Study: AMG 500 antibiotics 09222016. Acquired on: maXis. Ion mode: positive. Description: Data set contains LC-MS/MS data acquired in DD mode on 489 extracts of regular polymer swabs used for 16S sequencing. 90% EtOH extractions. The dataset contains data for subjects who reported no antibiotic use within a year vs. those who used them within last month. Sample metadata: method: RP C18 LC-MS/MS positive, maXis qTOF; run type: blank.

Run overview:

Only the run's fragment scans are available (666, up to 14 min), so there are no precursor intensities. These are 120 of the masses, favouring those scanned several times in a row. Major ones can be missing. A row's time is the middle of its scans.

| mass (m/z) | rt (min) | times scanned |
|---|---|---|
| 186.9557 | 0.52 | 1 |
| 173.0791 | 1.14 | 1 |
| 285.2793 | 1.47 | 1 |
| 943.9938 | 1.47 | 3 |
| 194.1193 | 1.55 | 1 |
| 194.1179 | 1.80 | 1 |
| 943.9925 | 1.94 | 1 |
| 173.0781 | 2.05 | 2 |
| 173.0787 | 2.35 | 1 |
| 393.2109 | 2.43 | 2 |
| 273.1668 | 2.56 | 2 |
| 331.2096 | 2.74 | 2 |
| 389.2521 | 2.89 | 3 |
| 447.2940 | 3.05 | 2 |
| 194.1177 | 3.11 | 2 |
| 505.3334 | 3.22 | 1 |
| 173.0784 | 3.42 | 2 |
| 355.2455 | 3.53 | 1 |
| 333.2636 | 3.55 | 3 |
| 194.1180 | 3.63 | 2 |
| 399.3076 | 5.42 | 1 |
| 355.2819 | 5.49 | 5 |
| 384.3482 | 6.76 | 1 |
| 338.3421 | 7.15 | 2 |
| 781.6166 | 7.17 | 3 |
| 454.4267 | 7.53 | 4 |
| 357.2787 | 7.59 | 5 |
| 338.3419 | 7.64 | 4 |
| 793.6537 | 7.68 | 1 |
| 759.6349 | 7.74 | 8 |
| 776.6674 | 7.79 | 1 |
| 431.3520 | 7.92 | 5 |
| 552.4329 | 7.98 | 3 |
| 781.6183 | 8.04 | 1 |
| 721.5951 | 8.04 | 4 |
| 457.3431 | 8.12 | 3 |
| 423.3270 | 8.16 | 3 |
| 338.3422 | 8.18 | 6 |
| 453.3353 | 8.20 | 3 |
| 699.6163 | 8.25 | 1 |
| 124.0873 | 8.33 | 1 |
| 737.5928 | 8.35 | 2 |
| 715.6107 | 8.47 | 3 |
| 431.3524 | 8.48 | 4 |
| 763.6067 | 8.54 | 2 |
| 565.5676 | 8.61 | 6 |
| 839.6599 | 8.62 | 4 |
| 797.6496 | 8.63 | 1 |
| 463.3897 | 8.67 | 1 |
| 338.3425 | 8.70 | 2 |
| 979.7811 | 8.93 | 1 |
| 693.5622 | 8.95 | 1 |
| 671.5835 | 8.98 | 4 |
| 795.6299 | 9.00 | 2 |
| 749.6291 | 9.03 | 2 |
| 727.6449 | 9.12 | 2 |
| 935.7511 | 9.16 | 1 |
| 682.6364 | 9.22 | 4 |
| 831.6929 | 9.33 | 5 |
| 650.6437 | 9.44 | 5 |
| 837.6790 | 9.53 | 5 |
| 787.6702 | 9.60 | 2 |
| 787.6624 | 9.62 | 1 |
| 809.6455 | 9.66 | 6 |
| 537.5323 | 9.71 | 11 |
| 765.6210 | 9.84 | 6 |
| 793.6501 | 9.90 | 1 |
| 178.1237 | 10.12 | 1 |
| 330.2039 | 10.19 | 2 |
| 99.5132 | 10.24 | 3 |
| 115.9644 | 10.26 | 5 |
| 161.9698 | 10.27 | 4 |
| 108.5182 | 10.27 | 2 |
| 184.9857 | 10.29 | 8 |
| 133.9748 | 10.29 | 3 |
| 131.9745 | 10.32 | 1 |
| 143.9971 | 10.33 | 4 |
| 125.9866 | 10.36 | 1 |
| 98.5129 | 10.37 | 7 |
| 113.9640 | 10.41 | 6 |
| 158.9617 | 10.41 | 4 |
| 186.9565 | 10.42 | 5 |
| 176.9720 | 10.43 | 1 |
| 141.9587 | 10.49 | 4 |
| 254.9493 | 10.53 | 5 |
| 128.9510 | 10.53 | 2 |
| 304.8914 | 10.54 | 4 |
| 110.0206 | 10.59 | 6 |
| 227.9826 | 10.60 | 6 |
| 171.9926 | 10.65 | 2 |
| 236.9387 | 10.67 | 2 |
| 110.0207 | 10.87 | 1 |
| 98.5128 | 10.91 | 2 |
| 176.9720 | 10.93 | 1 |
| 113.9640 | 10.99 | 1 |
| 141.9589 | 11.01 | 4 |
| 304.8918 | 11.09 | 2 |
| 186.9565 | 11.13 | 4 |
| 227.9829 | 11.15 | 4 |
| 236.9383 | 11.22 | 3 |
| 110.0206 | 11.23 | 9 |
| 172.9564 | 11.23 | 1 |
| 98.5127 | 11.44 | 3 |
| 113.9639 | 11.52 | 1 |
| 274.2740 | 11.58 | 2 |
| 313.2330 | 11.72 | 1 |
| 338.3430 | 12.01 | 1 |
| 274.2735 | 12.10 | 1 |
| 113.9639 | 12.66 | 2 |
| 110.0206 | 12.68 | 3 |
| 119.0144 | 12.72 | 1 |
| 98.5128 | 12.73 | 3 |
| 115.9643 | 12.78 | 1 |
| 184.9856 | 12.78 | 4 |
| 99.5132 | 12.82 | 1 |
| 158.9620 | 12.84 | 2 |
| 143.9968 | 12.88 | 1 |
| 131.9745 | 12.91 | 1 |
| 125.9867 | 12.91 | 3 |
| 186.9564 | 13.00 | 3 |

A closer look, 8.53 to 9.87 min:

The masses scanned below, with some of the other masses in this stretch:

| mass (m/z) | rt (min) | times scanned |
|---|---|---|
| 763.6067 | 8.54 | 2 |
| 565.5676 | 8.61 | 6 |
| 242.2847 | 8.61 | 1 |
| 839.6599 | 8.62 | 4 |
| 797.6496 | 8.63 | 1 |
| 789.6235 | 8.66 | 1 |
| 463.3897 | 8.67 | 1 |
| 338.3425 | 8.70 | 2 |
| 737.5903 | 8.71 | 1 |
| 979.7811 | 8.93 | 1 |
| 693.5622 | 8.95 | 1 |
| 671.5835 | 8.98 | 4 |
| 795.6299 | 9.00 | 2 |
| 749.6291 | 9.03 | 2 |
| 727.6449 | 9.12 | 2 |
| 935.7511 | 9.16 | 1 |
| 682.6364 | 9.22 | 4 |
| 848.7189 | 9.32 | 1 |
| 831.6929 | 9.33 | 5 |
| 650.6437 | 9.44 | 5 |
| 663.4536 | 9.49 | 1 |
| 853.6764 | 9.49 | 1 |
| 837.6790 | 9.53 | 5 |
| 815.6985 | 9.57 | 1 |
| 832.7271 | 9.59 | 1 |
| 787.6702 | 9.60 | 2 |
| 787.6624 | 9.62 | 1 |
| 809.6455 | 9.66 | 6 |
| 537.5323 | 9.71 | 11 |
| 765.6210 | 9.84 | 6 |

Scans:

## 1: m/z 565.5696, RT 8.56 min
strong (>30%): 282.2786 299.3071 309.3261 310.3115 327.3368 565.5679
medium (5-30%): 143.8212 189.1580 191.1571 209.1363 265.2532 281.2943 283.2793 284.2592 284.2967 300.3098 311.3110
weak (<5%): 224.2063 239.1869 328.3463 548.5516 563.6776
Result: Likely N-[2-(hexadecanoylamino)ethyl]octadecanamide, CCCCCCCCCCCCCCCCCC(=O)NCCNC(=O)CCCCCCCCCCCCCCC or a close isomer (C36H72N2O2, [M+H]+).
Peak formulas, by exact mass: 265.2532 C18H33O+ | 281.2943 C18H37N2+ | 282.2786 C18H36NO+ | 284.2592 C17H34NO2+ | 299.3071 C18H39N2O+ | 309.3261 C20H41N2+ | 310.3115 C20H40NO+ | 327.3368 C20H43N2O+ | 565.5679 C36H73N2O2+ precursor

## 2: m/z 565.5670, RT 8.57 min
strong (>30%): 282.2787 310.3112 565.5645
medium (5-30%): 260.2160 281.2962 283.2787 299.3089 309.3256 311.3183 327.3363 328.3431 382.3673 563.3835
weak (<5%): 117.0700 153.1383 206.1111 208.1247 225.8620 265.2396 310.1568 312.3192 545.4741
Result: Likely N-[2-(hexadecanoylamino)ethyl]octadecanamide, CCCCCCCCCCCCCCCCCC(=O)NCCNC(=O)CCCCCCCCCCCCCCC or a close isomer (C36H72N2O2, [M+H]+).
Peak formulas, by exact mass: 281.2962 C18H37N2+ | 282.2787 C18H36NO+ | 309.3256 C20H41N2+ | 310.3112 C20H40NO+ | 327.3363 C20H43N2O+ | 382.3673 C24H48NO2+ | 565.5645 C36H73N2O2+ precursor

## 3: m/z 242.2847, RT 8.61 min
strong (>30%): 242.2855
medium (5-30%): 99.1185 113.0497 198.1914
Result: Ion formula probably C16H36N+. A better scan would help confirm this.

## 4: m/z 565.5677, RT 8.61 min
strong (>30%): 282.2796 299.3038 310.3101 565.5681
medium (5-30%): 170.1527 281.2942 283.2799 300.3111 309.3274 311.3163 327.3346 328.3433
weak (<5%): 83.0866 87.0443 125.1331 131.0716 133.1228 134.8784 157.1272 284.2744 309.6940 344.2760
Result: Likely N-[2-(hexadecanoylamino)ethyl]octadecanamide, CCCCCCCCCCCCCCCCCC(=O)NCCNC(=O)CCCCCCCCCCCCCCC or a close isomer (C36H72N2O2, [M+H]+).
Peak formulas, by exact mass: 170.1527 C10H20NO+ | 281.2942 C18H37N2+ | 282.2796 C18H36NO+ | 299.3038 C18H39N2O+ | 309.3274 C20H41N2+ | 310.3101 C20H40NO+ | 327.3346 C20H43N2O+ | 565.5681 C36H73N2O2+ precursor

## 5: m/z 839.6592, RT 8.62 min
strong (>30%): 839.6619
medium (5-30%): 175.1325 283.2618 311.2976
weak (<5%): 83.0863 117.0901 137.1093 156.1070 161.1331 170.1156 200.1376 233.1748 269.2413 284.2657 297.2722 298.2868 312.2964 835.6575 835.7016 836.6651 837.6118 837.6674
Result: Ion formula probably C47H92NaO10+. This ion alone may not settle the call.

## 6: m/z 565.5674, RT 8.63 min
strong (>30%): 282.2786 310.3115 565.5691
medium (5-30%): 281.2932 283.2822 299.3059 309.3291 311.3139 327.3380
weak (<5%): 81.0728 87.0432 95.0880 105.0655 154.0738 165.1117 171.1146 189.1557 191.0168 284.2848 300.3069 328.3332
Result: Likely N-[2-(hexadecanoylamino)ethyl]octadecanamide, CCCCCCCCCCCCCCCCCC(=O)NCCNC(=O)CCCCCCCCCCCCCCC or a close isomer (C36H72N2O2, [M+H]+).
Peak formulas, by exact mass: 281.2932 C18H37N2+ | 282.2786 C18H36NO+ | 299.3059 C18H39N2O+ | 310.3115 C20H40NO+ | 327.3380 C20H43N2O+ | 565.5691 C36H73N2O2+ precursor

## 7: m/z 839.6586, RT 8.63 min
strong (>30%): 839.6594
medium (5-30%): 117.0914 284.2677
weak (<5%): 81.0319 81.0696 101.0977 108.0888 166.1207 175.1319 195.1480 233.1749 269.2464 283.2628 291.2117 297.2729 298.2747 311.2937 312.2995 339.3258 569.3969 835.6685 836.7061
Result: Unknown.

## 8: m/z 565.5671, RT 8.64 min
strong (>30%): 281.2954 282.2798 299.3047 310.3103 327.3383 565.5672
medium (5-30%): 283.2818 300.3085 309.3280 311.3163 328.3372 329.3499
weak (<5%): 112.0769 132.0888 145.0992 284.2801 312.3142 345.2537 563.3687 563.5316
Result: Likely N-[2-(hexadecanoylamino)ethyl]octadecanamide, CCCCCCCCCCCCCCCCCC(=O)NCCNC(=O)CCCCCCCCCCCCCCC or a close isomer (C36H72N2O2, [M+H]+).
Peak formulas, by exact mass: 281.2954 C18H37N2+ | 282.2798 C18H36NO+ | 299.3047 C18H39N2O+ | 309.3280 C20H41N2+ | 310.3103 C20H40NO+ | 327.3383 C20H43N2O+ | 565.5672 C36H73N2O2+ precursor

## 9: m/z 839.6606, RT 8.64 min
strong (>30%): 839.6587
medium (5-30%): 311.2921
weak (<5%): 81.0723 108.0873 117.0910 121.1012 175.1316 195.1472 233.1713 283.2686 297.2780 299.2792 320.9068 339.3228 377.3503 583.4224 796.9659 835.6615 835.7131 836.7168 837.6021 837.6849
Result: No confident match or formula.

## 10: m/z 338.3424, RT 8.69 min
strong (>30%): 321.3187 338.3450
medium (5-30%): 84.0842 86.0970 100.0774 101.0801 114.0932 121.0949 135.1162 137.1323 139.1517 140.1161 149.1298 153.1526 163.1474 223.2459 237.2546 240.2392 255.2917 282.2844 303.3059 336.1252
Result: Neutral losses: H2O + NH3 to 303.3059.

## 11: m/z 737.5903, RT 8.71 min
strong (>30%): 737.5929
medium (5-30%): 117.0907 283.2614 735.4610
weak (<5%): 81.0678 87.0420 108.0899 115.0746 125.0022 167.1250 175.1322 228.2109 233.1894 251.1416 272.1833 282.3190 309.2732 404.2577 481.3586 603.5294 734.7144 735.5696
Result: No annotation.

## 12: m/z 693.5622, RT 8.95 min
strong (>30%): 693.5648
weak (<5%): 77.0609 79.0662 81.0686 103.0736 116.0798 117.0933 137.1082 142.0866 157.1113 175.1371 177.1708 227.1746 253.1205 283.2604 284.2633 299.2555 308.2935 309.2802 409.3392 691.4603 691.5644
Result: Unknown.

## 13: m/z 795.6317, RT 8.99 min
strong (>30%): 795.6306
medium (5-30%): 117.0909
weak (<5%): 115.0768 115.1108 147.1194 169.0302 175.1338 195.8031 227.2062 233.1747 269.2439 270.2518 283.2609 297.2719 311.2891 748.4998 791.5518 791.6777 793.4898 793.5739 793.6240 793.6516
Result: Not annotated.

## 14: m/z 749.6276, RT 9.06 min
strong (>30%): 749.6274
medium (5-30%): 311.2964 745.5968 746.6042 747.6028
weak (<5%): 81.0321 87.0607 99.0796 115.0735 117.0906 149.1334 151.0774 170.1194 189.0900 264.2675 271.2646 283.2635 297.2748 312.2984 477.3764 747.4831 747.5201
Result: Ion formula probably C44H86NaO7+. This ion alone may not settle the call.

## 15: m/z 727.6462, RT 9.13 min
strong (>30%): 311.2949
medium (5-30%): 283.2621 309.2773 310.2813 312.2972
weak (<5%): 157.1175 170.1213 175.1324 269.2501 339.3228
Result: Ion formula probably C44H87O7+. Class: Glycerolipids.
Peak formulas, by exact mass: 283.2621 C18H35O2+ | 309.2773 C20H37O2+ | 311.2949 C20H39O2+

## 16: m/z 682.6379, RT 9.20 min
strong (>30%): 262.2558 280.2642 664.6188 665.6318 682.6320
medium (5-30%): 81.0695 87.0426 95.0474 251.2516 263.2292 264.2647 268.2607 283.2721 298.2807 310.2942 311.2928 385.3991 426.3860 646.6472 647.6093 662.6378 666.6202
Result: Ion formula probably C42H84NO5+.

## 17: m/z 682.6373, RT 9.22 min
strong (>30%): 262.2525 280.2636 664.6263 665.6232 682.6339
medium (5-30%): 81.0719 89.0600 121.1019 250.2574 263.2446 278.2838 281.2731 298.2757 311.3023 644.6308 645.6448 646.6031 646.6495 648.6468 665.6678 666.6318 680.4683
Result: Ion formula probably C42H84NO5+.

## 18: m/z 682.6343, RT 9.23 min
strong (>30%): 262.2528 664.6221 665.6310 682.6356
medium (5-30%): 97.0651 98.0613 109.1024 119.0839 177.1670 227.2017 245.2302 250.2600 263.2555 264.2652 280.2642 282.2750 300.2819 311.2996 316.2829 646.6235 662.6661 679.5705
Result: Tentatively the lipid Cer 42:1;O4 (C42H83NO5, [M+H]+).
Peak formulas, by exact mass: 97.0651 C6H9O+ | 227.2017 C14H27O2+ | 262.2528 C18H32N+ | 280.2642 C18H34NO+ | 300.2819 C22H36+• | 316.2829 C18H38NO3+ | 664.6221 C42H82NO4+ (H2O lost) | 682.6356 C42H84NO5+ precursor

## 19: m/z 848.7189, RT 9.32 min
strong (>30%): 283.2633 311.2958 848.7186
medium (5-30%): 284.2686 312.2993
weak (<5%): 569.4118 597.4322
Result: Tentatively CCCCCCCCCCCCCCCCCC(=O)OCCOCCOCCOCCOCCOCCOCCOC(=O)CCCCCCCCCCCCCCC or a related isomer (C48H94O10, [M+NH4]+). Class: Glycerolipids.
Peak formulas, by exact mass: 283.2633 C18H35O2+ | 311.2958 C20H39O2+ | 848.7186 C48H98NO10+ precursor
Ranked candidates for C48H94O10 [M+NH4]+: 44% CCCCCCCCCCCCCCCCCC(=O)OCCOCCOCCOCCOCCOCCOCCOC(=O)CCCCCCCCCCCCCCC | 56% something else

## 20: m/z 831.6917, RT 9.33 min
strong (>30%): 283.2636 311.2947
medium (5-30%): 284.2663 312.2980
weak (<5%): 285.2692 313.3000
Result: Elutes with scan 19, and the two masses fit one molecule, C48H94O10, as [M+NH4]+ there and [M+H]+ here. So this ion is probably C48H95O10+.
Peak formulas, by exact mass: 283.2636 C18H35O2+ | 311.2947 C20H39O2+

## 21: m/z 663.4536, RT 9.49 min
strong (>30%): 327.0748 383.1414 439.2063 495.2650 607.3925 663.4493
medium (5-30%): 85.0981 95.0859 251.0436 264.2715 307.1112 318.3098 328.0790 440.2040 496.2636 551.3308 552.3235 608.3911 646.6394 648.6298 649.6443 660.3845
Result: Ion formula C42H64O4P+; adduct and structure open. A better scan would help confirm this.

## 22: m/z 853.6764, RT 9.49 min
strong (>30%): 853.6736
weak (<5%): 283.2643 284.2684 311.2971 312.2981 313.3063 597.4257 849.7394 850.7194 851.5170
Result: Ion formula probably C48H94NaO10+. This ion alone may not settle the call.

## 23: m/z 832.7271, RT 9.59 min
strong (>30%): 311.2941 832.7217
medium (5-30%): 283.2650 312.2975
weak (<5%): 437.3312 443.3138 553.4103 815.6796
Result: Ion formula probably C48H98NO9+.
Peak formulas, by exact mass: 311.2941 C20H39O2+ | 832.7217 C48H98NO9+ precursor
Ranked candidates for C48H94O9 [M+NH4]+: 51% CCCCCCCCCCCCCCCCCC(=O)OCCOCCOCCOCCOCCOCCOC(=O)CCCCCCCCCCCCCCCCC | 49% something else

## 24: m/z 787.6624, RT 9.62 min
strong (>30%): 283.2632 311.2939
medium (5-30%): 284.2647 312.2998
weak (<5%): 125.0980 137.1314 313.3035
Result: Tentatively CCCCCCCCCCCCCCCCCC(=O)OCCOCCOCCOCCOCCOCCOC(=O)CCCCCCCCCCCCCCC or a related isomer (C46H90O9, [M+H]+).
Peak formulas, by exact mass: 283.2632 C18H35O2+ | 311.2939 C20H39O2+

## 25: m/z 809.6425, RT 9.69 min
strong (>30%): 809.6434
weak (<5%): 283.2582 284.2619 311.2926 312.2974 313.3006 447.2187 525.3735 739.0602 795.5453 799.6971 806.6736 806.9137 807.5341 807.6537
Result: Comes out with scan 24, and together they fit one molecule, C46H90O9, as [M+H]+ there and [M+Na]+ here. So this ion is probably C46H90NaO9+.

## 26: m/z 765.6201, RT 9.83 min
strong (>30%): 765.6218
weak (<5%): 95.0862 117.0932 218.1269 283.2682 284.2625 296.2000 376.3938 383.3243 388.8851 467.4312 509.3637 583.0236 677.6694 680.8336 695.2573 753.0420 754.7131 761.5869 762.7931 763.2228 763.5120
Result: Ion formula probably C44H86NaO8+. This ion alone may not settle the call.

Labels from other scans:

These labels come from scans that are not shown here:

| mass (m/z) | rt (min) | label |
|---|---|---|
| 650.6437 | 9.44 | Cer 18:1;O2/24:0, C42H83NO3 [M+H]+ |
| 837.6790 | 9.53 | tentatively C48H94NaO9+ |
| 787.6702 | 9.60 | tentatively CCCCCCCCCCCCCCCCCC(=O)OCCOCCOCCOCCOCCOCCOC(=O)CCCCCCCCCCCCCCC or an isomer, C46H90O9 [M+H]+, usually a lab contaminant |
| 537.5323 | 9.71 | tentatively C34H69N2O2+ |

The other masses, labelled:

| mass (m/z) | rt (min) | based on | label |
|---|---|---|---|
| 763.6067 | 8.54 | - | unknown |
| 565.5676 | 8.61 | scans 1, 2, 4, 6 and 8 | likely N-[2-(hexadecanoylamino)ethyl]octadecanamide or an isomer, C36H72N2O2 [M+H]+, usually a lab contaminant |
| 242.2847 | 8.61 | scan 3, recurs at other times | tentatively C16H36N+ (perhaps background, or a peak's tail) |
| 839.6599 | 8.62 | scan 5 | tentatively C47H92NaO10+ |
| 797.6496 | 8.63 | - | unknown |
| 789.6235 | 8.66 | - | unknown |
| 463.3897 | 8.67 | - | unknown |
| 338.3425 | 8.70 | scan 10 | unknown |
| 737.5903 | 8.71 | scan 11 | unknown |
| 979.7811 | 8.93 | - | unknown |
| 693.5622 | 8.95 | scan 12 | unknown |
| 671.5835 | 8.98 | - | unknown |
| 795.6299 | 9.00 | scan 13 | unknown |
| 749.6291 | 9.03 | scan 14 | tentatively C44H86NaO7+ |
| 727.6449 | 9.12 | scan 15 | tentatively C44H87O7+ |
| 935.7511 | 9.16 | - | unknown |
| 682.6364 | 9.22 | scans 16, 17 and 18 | tentatively Cer 42:1;O4, C42H83NO5 [M+H]+ |
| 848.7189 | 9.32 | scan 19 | tentatively CCCCCCCCCCCCCCCCCC(=O)OCCOCCOCCOCCOCCOCCOCCOC(=O)CCCCCCCCCCCCCCC or an isomer, C48H94O10 [M+NH4]+, usually a lab contaminant |
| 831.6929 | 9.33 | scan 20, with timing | probably [M+H]+ of the molecule that gives 848.7189 (C48H94O10), usually a lab contaminant |
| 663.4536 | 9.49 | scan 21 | probably C42H64O4P+ |
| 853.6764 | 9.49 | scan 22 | tentatively C48H94NaO10+ |
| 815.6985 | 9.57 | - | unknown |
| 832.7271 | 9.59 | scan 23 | tentatively C48H98NO9+ |
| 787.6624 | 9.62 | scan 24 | tentatively CCCCCCCCCCCCCCCCCC(=O)OCCOCCOCCOCCOCCOCCOC(=O)CCCCCCCCCCCCCCC or an isomer, C46H90O9 [M+H]+, usually a lab contaminant |
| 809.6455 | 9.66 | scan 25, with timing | probably [M+Na]+ of the molecule that gives 787.6624 (C46H90O9), usually a lab contaminant |
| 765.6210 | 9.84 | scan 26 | tentatively C44H86NaO8+ |

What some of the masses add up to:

- At 9.32 min, 2 masses probably come from one molecule, tentatively CCCCCCCCCCCCCCCCCC(=O)OCCOCCOCCOCCOCCOCCOCCOC(=O)CCCCCCCCCCCCCCC or an isomer (C48H94O10), usually a lab contaminant: 848.7189 [M+NH4]+ and 831.6929 [M+H]+.
- At 9.62 min, 2 masses probably come from one molecule, tentatively CCCCCCCCCCCCCCCCCC(=O)OCCOCCOCCOCCOCCOCCOC(=O)CCCCCCCCCCCCCCC or an isomer (C46H90O9), usually a lab contaminant: 787.6624 [M+H]+ and 809.6455 [M+Na]+.